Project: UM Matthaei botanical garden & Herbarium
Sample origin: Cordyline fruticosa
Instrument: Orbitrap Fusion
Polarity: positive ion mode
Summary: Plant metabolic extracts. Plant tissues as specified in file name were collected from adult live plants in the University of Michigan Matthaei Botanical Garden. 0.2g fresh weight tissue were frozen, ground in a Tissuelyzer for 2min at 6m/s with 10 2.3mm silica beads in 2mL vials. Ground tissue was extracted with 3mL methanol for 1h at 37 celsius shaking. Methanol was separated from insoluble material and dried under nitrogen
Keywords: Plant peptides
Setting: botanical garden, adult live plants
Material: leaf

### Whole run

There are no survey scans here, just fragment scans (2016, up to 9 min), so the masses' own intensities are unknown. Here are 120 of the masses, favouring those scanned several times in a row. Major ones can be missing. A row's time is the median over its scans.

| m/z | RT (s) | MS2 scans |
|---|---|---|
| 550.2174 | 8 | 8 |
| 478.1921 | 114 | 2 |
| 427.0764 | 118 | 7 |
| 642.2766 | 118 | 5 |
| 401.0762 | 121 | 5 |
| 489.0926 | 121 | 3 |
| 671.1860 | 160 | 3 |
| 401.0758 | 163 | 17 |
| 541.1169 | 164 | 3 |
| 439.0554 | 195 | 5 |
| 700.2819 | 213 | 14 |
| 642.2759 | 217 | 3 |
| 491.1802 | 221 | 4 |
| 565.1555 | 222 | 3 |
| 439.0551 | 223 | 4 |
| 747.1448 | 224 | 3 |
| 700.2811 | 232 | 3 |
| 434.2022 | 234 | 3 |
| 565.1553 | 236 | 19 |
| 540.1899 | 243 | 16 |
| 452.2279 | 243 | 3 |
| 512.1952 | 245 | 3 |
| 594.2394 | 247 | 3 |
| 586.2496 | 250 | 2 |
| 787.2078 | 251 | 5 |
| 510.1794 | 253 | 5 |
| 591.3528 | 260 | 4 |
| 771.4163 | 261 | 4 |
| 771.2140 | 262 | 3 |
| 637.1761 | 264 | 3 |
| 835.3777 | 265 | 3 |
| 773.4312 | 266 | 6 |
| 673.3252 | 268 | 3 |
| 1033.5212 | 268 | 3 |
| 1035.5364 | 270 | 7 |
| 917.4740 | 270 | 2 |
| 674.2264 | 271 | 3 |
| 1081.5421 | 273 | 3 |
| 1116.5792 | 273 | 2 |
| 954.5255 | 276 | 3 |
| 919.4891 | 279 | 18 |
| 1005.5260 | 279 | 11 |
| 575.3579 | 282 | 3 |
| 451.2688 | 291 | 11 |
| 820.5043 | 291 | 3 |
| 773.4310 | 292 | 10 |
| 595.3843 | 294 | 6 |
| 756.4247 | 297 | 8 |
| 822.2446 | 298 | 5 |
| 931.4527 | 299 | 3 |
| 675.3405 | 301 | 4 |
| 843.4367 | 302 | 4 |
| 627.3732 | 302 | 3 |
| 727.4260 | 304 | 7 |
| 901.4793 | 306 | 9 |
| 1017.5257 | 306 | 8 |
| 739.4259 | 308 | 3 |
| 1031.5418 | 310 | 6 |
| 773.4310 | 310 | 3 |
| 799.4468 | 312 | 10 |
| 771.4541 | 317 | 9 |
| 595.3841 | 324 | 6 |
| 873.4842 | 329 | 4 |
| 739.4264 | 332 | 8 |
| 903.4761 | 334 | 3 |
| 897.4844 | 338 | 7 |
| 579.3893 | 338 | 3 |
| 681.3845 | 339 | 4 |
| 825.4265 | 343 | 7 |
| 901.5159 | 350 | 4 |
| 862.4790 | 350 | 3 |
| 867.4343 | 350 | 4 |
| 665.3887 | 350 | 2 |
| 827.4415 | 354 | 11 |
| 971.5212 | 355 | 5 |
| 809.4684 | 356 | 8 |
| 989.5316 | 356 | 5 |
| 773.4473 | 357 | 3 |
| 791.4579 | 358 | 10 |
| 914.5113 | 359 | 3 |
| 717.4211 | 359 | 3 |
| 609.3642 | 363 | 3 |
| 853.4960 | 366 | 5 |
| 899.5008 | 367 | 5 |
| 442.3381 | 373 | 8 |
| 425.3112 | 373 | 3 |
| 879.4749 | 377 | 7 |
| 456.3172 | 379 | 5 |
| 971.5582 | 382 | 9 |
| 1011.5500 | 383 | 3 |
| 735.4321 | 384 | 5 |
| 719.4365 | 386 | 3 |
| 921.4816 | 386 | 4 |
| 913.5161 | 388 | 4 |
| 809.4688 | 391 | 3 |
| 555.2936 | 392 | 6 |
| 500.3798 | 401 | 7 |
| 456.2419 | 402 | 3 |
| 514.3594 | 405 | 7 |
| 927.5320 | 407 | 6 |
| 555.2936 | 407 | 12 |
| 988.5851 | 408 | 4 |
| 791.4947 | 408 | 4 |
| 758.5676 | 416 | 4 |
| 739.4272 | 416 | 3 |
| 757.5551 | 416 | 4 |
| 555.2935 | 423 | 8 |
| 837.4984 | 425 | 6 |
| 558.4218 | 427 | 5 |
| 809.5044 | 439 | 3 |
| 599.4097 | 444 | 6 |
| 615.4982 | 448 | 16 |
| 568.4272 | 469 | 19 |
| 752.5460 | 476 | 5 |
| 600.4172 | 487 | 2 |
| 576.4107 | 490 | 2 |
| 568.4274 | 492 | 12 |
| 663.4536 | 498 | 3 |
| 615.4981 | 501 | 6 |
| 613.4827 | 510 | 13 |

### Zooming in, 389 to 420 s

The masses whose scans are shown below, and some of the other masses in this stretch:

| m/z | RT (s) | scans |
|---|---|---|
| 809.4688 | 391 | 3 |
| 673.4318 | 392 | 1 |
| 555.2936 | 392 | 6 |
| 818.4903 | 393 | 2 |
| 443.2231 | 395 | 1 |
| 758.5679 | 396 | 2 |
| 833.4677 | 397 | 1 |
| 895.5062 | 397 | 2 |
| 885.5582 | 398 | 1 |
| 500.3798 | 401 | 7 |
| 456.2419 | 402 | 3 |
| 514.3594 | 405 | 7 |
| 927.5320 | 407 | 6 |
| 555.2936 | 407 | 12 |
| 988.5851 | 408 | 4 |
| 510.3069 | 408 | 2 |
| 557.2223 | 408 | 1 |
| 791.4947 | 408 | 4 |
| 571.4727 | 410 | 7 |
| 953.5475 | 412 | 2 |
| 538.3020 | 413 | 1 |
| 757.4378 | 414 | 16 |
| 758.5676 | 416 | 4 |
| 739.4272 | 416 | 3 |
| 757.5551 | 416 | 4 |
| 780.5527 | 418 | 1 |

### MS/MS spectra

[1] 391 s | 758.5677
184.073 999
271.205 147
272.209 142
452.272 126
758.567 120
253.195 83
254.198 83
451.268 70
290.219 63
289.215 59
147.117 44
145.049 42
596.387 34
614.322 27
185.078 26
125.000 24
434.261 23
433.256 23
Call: Fragments are those of a phosphatidylcholine. Mass fits PC 34:2, C42H80NO8P, as [M+H]+.
Peak assignments: 145.049 = C6H9O4+; 147.117 = C11H15+; 184.073 = C5H15NO4P+; 253.195 = C19H25+; 271.205 = C19H27O+; 289.215 = C19H29O2+; 758.567 = precursor

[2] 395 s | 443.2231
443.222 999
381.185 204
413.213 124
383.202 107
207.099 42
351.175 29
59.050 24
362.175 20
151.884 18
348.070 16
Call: Best ion formula, uncertain: C16H32N6NaO7+. (p = 0.66).
Peak assignments: 59.050 = C3H7O+; 351.175 = C13H24N6NaO4+ (loss of C3H8O3); 381.185 = C14H26N6NaO5+ (loss of C2H6O2); 383.202 = C14H28N6NaO5+ (loss of C2H4O2); 413.213 = C15H30N6NaO6+ (loss of CH2O); 443.222 = precursor

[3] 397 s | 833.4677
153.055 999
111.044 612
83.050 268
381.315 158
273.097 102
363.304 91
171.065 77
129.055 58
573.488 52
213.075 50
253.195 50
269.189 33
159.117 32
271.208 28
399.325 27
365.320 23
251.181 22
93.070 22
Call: Best ion formula, uncertain: C45H69O14+. (p = 0.82).
Peak assignments: 83.050 = C5H7O+; 111.044 = C6H7O2+; 129.055 = C6H9O3+; 153.055 = C8H9O3+; 171.065 = C8H11O4+; 213.075 = C10H13O5+; 253.195 = C19H25+; 273.097 = C12H17O7+; 363.304 = C27H39+; 381.315 = C27H41O+; 573.488 = C37H65O4+

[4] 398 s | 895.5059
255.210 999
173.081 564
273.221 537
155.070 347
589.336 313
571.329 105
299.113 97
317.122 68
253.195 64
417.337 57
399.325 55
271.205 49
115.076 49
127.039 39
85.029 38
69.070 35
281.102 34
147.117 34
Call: Best ion formula, uncertain: C47H75O16+. (p = 0.51).
Peak assignments: 115.076 = C6H11O2+; 155.070 = C8H11O3+; 173.081 = C8H13O4+; 253.195 = C19H25+; 255.210 = C19H27+; 271.205 = C19H27O+; 273.221 = C19H29O+; 299.113 = C14H19O7+; 399.325 = C27H43O2+; 417.337 = C27H45O3+; 571.329 = C33H47O8+; 589.336 = C33H49O9+

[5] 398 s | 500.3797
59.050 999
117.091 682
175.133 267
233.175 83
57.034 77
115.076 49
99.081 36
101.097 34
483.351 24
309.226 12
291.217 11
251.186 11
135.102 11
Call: Likely PPG (8), CC(O)COC(C)COC(C)COC(C)COC(C)COC(C)COC(C)COC(C)CO (C24H50O9, [M+NH4]+). (p = 0.72). Likely class: Organooxygen compounds.
Peak assignments: 57.034 = C3H5O+; 59.050 = C3H7O+; 115.076 = C6H11O2+; 117.091 = C6H13O2+; 175.133 = C9H19O3+; 233.175 = C12H25O4+
Chance of each structure for C24H50O9 [M+NH4]+: PPG (8), CC(O)COC(C)COC(C)COC(C)COC(C)COC(C)COC(C)COC(C)CO 0.72; CC(O)COC(C)COC(C)COC(C)COCC(C)OCC(C)OCC(C)OCC(C)O 0.06; not listed 0.22

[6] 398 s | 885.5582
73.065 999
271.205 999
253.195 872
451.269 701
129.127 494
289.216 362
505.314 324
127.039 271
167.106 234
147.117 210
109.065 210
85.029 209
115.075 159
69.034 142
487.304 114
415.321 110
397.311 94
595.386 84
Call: Fragments with one fitting formula: 147.117 C11H15+, 109.065 C7H9O+, 85.029 C4H5O2+, 73.065 C4H9O+, 69.034 C4H5O+. No formula scored well. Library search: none.

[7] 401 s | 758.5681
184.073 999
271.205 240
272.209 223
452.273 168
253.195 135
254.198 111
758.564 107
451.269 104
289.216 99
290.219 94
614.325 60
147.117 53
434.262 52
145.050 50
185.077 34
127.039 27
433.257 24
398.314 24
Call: Level 3: PC 34:2 | C42H80NO8P | [M+H]+.
Peak assignments: 145.050 = C6H9O4+; 147.117 = C11H15+; 184.073 = C5H15NO4P+; 253.195 = C19H25+; 271.205 = C19H27O+; 289.216 = C19H29O2+; 758.564 = precursor

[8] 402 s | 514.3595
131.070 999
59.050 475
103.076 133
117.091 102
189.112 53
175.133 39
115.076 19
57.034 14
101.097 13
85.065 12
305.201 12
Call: C24H52NO10+; most likely C24H48O10 as [M+NH4]+. No structure assigned. (p = 0.98).
Peak assignments: 59.050 = C3H7O+; 103.076 = C5H11O2+; 117.091 = C6H13O2+; 131.070 = C6H11O3+; 189.112 = C9H17O4+
Chance of each structure for C24H48O10 [M+NH4]+: CC(O)COC(C)COC(C)COC(C)COC(C)COC(C)COC(C)COC(C)C(=O)O (in silico) 0.16; CC(O)COC(C)COC(C)COC(C)C(=O)OC(C)COC(C)COC(C)COC(C)CO 0.08; CC(O)COC(C)COC(C)COC(C)COC(C)COC(C)COC(C)COCCC(=O)O 0.04; not listed 0.72

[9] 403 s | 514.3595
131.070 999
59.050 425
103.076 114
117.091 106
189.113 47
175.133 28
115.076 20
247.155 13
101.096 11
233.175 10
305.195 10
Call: C24H52NO10+; most likely C24H48O10 as [M+NH4]+. No structure assigned. (p = 0.98).
Peak assignments: 59.050 = C3H7O+; 103.076 = C5H11O2+; 117.091 = C6H13O2+; 131.070 = C6H11O3+; 189.113 = C9H17O4+
Chance of each structure for C24H48O10 [M+NH4]+: CC(O)COC(C)COC(C)COC(C)COC(C)COC(C)COC(C)COC(C)C(=O)O (in silico) 0.16; CC(O)COC(C)COC(C)COC(C)C(=O)OC(C)COC(C)COC(C)COC(C)CO 0.08; CC(O)COC(C)COC(C)COC(C)COC(C)COC(C)COC(C)COCCC(=O)O 0.04; not listed 0.72

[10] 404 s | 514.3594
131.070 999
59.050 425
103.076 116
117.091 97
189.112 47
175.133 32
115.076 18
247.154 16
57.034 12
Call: C24H52NO10+; most likely C24H48O10 as [M+NH4]+. No structure assigned. (p = 0.98).
Peak assignments: 59.050 = C3H7O+; 103.076 = C5H11O2+; 117.091 = C6H13O2+; 131.070 = C6H11O3+; 189.112 = C9H17O4+
Chance of each structure for C24H48O10 [M+NH4]+: CC(O)COC(C)COC(C)COC(C)COC(C)COC(C)COC(C)COC(C)C(=O)O (in silico) 0.16; CC(O)COC(C)COC(C)COC(C)C(=O)OC(C)COC(C)COC(C)COC(C)CO 0.08; CC(O)COC(C)COC(C)COC(C)COC(C)COC(C)COC(C)COCCC(=O)O 0.04; not listed 0.72

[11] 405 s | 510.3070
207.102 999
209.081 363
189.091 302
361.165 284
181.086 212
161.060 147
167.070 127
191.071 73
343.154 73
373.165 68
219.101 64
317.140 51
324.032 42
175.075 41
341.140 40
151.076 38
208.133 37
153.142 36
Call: C27H44NO8+; most likely C27H40O8 as [M+NH4]+. No structure assigned. (p = 0.83).
Peak assignments: 161.060 = C10H9O2+; 167.070 = C9H11O3+; 175.075 = C11H11O2+; 181.086 = C10H13O3+; 189.091 = C12H13O2+; 191.071 = C11H11O3+; 207.102 = C12H15O3+; 209.081 = C11H13O4+; 219.101 = C13H15O3+

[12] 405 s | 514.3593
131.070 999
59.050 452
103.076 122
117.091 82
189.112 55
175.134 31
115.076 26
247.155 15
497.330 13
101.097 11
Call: C24H52NO10+; most likely C24H48O10 as [M+NH4]+. No structure assigned. (p = 0.98).
Peak assignments: 59.050 = C3H7O+; 103.076 = C5H11O2+; 117.091 = C6H13O2+; 131.070 = C6H11O3+; 189.112 = C9H17O4+
Chance of each structure for C24H48O10 [M+NH4]+: CC(O)COC(C)COC(C)COC(C)COC(C)COC(C)COC(C)COC(C)C(=O)O (in silico) 0.16; CC(O)COC(C)COC(C)COC(C)C(=O)OC(C)COC(C)COC(C)COC(C)CO 0.08; CC(O)COC(C)COC(C)COC(C)COC(C)COC(C)COC(C)COCCC(=O)O 0.04; not listed 0.72

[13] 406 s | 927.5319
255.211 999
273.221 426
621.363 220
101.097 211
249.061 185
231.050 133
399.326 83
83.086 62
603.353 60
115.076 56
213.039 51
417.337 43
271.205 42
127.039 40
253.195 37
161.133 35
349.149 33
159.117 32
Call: Likely CC1OC(OC2C(OC3C(OC4CCC5(C)C(CCC6(C)C5CC=C5C7CC(C)(C)CC(O)C7(C)CCC56C)C4(C)C)OC(C(=O)O)C(O)C3O)OC(CO)C(O)C2O)C(O)C(O)C1O or a close isomer (C48H78O17, [M+H]+). A better scan would help confirm this. (p = 0.70).
Peak assignments: 83.086 = C6H11+; 101.097 = C6H13O+; 115.076 = C6H11O2+; 213.039 = C9H9O6+; 231.050 = C9H11O7+; 249.061 = C9H13O8+; 255.211 = C19H27+; 271.205 = C19H27O+; 273.221 = C19H29O+; 399.326 = C27H43O2+; 417.337 = C27H45O3+; 603.353 = C34H51O9+; 621.363 = C34H53O10+
Chance of each structure for C48H78O17 [M+H]+: CC1OC(OC2C(OC3C(OC4CCC5(C)C(CCC6(C)C5CC=C5C7CC(C)(C)CC(O)C7(C)CCC56C)C4(C)C)OC(C(=O)O)C(O)C3O)OC(CO)C(O)C2O)C(O)C(O)C1O 0.19; not listed 0.81

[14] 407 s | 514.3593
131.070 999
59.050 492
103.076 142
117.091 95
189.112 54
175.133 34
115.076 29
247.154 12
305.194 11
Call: C24H52NO10+; most likely C24H48O10 as [M+NH4]+. No structure assigned. (p = 0.98).
Peak assignments: 59.050 = C3H7O+; 103.076 = C5H11O2+; 117.091 = C6H13O2+; 131.070 = C6H11O3+; 189.112 = C9H17O4+
Chance of each structure for C24H48O10 [M+NH4]+: CC(O)COC(C)COC(C)COC(C)COC(C)COC(C)COC(C)COC(C)C(=O)O (in silico) 0.16; CC(O)COC(C)COC(C)COC(C)C(=O)OC(C)COC(C)COC(C)COC(C)CO 0.08; CC(O)COC(C)COC(C)COC(C)COC(C)COC(C)COC(C)COCCC(=O)O 0.04; not listed 0.72

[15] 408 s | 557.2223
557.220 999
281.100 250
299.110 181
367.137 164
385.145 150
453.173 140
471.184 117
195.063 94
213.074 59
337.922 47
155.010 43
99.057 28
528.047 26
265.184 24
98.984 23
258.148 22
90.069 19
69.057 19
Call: Likely CC(O)CC(=O)OC(C)CC(=O)OC(C)CC(=O)OC(C)CC(=O)OC(C)CC(=O)OC(C)CC(=O)O (C24H38O13, [M+Na]+). (p = 0.78). Likely class: Carboxylic acids and derivatives.
Peak assignments: 195.063 = C8H12NaO4+; 213.074 = C8H14NaO5+; 281.100 = C12H18NaO6+; 299.110 = C12H20NaO7+; 367.137 = C16H24NaO8+; 453.173 = C20H30NaO10+; 557.220 = precursor
Chance of each structure for C24H38O13 [M+Na]+: CC(O)CC(=O)OC(C)CC(=O)OC(C)CC(=O)OC(C)CC(=O)OC(C)CC(=O)OC(C)CC(=O)O 0.78; not listed 0.22

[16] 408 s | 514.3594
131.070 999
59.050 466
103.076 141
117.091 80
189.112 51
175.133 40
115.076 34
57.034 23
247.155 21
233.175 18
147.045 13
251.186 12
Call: C24H52NO10+; most likely C24H48O10 as [M+NH4]+. No structure assigned. (p = 0.98).
Peak assignments: 59.050 = C3H7O+; 103.076 = C5H11O2+; 117.091 = C6H13O2+; 131.070 = C6H11O3+; 175.133 = C9H19O3+; 189.112 = C9H17O4+
Chance of each structure for C24H48O10 [M+NH4]+: CC(O)COC(C)COC(C)COC(C)COC(C)COC(C)COC(C)COC(C)C(=O)O (in silico) 0.16; CC(O)COC(C)COC(C)COC(C)C(=O)OC(C)COC(C)COC(C)COC(C)CO 0.08; CC(O)COC(C)COC(C)COC(C)COC(C)COC(C)COC(C)COCCC(=O)O 0.04; not listed 0.72

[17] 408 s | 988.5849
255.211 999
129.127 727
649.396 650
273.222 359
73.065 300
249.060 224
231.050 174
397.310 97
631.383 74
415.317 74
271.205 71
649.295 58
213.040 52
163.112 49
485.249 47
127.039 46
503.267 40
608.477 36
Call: Fragments with one fitting formula: 129.127 C8H17O+, 73.065 C4H9O+. No formula scored well. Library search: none.

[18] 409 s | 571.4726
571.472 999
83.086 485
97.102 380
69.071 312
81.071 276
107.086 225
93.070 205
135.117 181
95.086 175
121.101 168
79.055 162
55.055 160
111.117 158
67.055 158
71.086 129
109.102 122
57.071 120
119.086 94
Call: Ion formula C37H63O4+; adduct and structure open. (p = 0.99).
Peak assignments: 55.055 = C4H7+; 57.071 = C4H9+; 67.055 = C5H7+; 69.071 = C5H9+; 71.086 = C5H11+; 79.055 = C6H7+; 81.071 = C6H9+; 83.086 = C6H11+; 93.070 = C7H9+; 95.086 = C7H11+; 97.102 = C7H13+; 107.086 = C8H11+; 109.102 = C8H13+; 111.117 = C8H15+; 119.086 = C9H11+; 121.101 = C9H13+; 135.117 = C10H15+; 571.472 = precursor

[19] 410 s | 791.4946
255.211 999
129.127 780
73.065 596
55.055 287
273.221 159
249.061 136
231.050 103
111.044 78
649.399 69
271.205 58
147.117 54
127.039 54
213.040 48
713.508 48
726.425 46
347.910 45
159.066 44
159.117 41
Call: Fragments with one fitting formula: 147.117 C11H15+, 111.044 C6H7O2+, 73.065 C4H9O+, 55.055 C4H7+. No formula scored well. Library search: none.

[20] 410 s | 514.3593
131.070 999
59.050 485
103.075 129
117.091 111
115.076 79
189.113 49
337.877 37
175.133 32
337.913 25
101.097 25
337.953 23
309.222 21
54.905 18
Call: C24H52NO10+; most likely C24H48O10 as [M+NH4]+. No structure assigned. (p = 0.98).
Peak assignments: 59.050 = C3H7O+; 103.075 = C5H11O2+; 115.076 = C6H11O2+; 117.091 = C6H13O2+; 131.070 = C6H11O3+; 189.113 = C9H17O4+
Chance of each structure for C24H48O10 [M+NH4]+: CC(O)COC(C)COC(C)COC(C)COC(C)COC(C)COC(C)COC(C)C(=O)O (in silico) 0.16; CC(O)COC(C)COC(C)COC(C)C(=O)OC(C)COC(C)COC(C)COC(C)CO 0.08; CC(O)COC(C)COC(C)COC(C)COC(C)COC(C)COC(C)COCCC(=O)O 0.04; not listed 0.72

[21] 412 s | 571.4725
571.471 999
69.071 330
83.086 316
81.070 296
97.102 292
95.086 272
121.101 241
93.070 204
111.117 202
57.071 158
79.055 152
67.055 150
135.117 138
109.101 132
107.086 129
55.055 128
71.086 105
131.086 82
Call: Ion formula C37H63O4+; adduct and structure open. (p = 0.99).
Peak assignments: 55.055 = C4H7+; 57.071 = C4H9+; 67.055 = C5H7+; 69.071 = C5H9+; 71.086 = C5H11+; 79.055 = C6H7+; 81.070 = C6H9+; 83.086 = C6H11+; 93.070 = C7H9+; 95.086 = C7H11+; 97.102 = C7H13+; 107.086 = C8H11+; 109.101 = C8H13+; 111.117 = C8H15+; 121.101 = C9H13+; 131.086 = C10H11+; 135.117 = C10H15+; 571.471 = precursor

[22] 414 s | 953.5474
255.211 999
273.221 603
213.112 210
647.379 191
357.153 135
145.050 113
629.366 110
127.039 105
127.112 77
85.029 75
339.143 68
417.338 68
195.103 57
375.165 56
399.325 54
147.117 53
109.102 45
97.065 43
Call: Fragments with one fitting formula: 147.117 C11H15+, 127.112 C8H15O+, 85.029 C4H5O2+. No formula scored well. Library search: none.

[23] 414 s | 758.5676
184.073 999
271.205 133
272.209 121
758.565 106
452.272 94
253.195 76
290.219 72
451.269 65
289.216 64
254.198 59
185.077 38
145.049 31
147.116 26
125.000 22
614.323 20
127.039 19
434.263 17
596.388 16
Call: Lipid: PC 34:2 (C42H80NO8P, [M+H]+).
Peak assignments: 184.073 = C5H15NO4P+; 253.195 = C19H25+; 271.205 = C19H27O+; 289.216 = C19H29O2+; 758.565 = precursor

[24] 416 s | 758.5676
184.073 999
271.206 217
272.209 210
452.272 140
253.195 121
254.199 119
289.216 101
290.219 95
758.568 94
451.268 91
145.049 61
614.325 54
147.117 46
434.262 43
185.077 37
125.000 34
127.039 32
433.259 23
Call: Level 3: PC 34:2 | C42H80NO8P | [M+H]+. Only the total of carbons and double bonds is known.
Peak assignments: 145.049 = C6H9O4+; 147.117 = C11H15+; 184.073 = C5H15NO4P+; 253.195 = C19H25+; 271.206 = C19H27O+; 289.216 = C19H29O2+; 758.568 = precursor

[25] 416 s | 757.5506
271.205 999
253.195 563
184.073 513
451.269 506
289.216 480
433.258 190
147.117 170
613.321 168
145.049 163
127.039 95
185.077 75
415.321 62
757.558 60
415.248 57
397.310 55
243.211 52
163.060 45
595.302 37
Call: Fragments with one fitting formula: 147.117 C11H15+. Formula candidates: C41H78N2O8P+ 0.13. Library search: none.

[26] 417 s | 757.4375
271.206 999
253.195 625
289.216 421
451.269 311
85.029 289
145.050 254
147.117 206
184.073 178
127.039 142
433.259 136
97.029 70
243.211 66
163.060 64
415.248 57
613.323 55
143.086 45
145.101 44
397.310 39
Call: C39H65O14+; most likely C39H64O14 as [M+H]+. No structure assigned. (p = 0.93).
Peak assignments: 85.029 = C4H5O2+; 97.029 = C5H5O2+; 143.086 = C11H11+; 145.050 = C6H9O4+; 145.101 = C11H13+; 147.117 = C11H15+; 163.060 = C6H11O5+; 243.211 = C18H27+; 253.195 = C19H25+; 271.206 = C19H27O+; 289.216 = C19H29O2+; 415.248 = C25H35O5+; 433.259 = C25H37O6+; 451.269 = C25H39O7+; 613.323 = C31H49O12+

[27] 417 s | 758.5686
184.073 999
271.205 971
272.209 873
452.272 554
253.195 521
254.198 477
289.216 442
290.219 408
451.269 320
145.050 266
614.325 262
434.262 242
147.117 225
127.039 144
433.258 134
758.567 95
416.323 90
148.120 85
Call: Fragments are those of a phosphatidylcholine. Mass fits PC 34:2, C42H80NO8P, as [M+H]+.
Peak assignments: 145.050 = C6H9O4+; 147.117 = C11H15+; 184.073 = C5H15NO4P+; 253.195 = C19H25+; 271.205 = C19H27O+; 289.216 = C19H29O2+; 758.567 = precursor

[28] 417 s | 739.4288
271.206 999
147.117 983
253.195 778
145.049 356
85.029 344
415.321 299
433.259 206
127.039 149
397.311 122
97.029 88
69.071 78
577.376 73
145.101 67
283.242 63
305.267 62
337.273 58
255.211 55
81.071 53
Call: [M+H]+ of C39H62O13; a weak lead is Funkioside C, CC1CCC2(OC1)OC1CC3C4CC=C5CC(OC6OC(CO)C(OC7OC(CO)C(O)C(O)C7O)C(O)C6O)CCC5(C)C4CCC3(C)C1C2C or something close to it. (p = 0.51).
Peak assignments: 69.071 = C5H9+; 81.071 = C6H9+; 85.029 = C4H5O2+; 97.029 = C5H5O2+; 145.049 = C6H9O4+; 145.101 = C11H13+; 147.117 = C11H15+; 253.195 = C19H25+; 255.211 = C19H27+; 271.206 = C19H27O+; 283.242 = C21H31+; 337.273 = C21H37O3+; 397.311 = C27H41O2+; 415.321 = C27H43O3+; 433.259 = C25H37O6+; 577.376 = C33H53O8+
Chance of each structure: Funkioside C, CC1CCC2(OC1)OC1CC3C4CC=C5CC(OC6OC(CO)C(OC7OC(CO)C(O)C(O)C7O)C(O)C6O)CCC5(C)C4CCC3(C)C1C2C as [M+H]+ 0.06; Melongoside F, CC1CCC2(OC1)OC1CC3C4CC=C5CC(OC6OC(CO)C(O)C(O)C6OC6OC(CO)C(O)C(O)C6O)CCC5(C)C4CCC3(C)C1C2C as [M+H]+ 0.05; CC1CCC2(OC1)OC1CC3C4CC=C5CC(OC6OC(CO)C(O)C(OC7OC(CO)C(O)C(O)C7O)C6O)CCC5(C)C4CCC3(C)C1C2C as [M+H]+ 0.03; CC1CCC2(OC1)OC1C(O)C3C4CCC5CC(OC6OC(CO)C(O)C(O)C6OC6OC(CO)C(O)C(O)C6O)CCC5(C)C4CCC3(C)C1C2C as [M+H-H2O]+ 0.03; CC(CCC1(O)OC2CC3C4CC=C5CC(OC6OC(CO)C(O)C(O)C6O)CCC5(C)C4CCC3(C)C2C1C)COC1OC(CO)C(O)C(O)C1O as [M+H-H2O]+ 0.03; not listed 0.80

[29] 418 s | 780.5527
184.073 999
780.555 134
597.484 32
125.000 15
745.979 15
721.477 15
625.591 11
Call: Ion formula C42H80NNaO8P+; adduct and structure open. This ion alone may not settle the call. (p = 0.93)

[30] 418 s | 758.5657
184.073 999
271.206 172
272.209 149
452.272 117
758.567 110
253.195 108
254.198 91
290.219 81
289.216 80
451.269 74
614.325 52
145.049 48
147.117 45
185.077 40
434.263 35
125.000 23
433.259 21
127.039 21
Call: phosphatidylcholine; PC 34:2; C42H80NO8P; [M+H]+.
Peak assignments: 145.049 = C6H9O4+; 147.117 = C11H15+; 184.073 = C5H15NO4P+; 253.195 = C19H25+; 271.206 = C19H27O+; 289.216 = C19H29O2+; 758.567 = precursor

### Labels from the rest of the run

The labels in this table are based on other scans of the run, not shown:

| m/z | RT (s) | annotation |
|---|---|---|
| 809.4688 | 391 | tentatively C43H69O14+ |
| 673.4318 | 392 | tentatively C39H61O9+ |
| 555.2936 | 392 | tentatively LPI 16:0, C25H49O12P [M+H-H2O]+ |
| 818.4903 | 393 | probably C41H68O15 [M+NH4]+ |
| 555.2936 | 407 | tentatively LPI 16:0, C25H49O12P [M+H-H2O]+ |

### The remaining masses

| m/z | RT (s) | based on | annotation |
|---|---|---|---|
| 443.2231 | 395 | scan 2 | tentatively C16H32N6NaO7+ |
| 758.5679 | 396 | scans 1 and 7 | PC 34:2, C42H80NO8P [M+H]+ |
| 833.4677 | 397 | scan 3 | tentatively C45H69O14+ |
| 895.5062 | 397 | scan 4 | tentatively C47H75O16+ |
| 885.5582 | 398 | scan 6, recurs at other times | unlabelled (perhaps background, or a peak's tail) |
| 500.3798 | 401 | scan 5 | likely PPG (8), C24H50O9 [M+NH4]+, usually a lab contaminant |
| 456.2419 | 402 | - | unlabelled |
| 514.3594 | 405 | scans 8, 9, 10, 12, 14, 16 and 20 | probably C24H48O10 [M+NH4]+ |
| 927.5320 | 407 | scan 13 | likely CC1OC(OC2C(OC3C(OC4CCC5(C)C(CCC6(C)C5CC=C5C7CC(C)(C)CC(O)C7(C)CCC56C)C4(C)C)OC(C(=O)O)C(O)C3O)OC(CO)C(O)C2O)C(O)C(O)C1O or an isomer, C48H78O17 [M+H]+ |
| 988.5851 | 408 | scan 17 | unlabelled |
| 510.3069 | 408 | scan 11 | probably C27H40O8 [M+NH4]+ |
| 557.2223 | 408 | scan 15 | likely CC(O)CC(=O)OC(C)CC(=O)OC(C)CC(=O)OC(C)CC(=O)OC(C)CC(=O)OC(C)CC(=O)O, C24H38O13 [M+Na]+, usually a lab contaminant |
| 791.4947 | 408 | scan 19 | unlabelled |
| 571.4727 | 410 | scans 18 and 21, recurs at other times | C37H63O4+ (perhaps background, or a peak's tail) |
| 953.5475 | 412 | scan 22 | unlabelled |
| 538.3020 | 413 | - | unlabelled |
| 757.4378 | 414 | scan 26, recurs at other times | probably C39H64O14 [M+H]+ (perhaps background, or a peak's tail) |
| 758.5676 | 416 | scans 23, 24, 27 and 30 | PC 34:2, C42H80NO8P [M+H]+ |
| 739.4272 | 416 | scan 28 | tentatively Funkioside C or an isomer, C39H62O13 [M+H]+ |
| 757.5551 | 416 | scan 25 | unlabelled |
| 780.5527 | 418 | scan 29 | probably C42H80NNaO8P+ |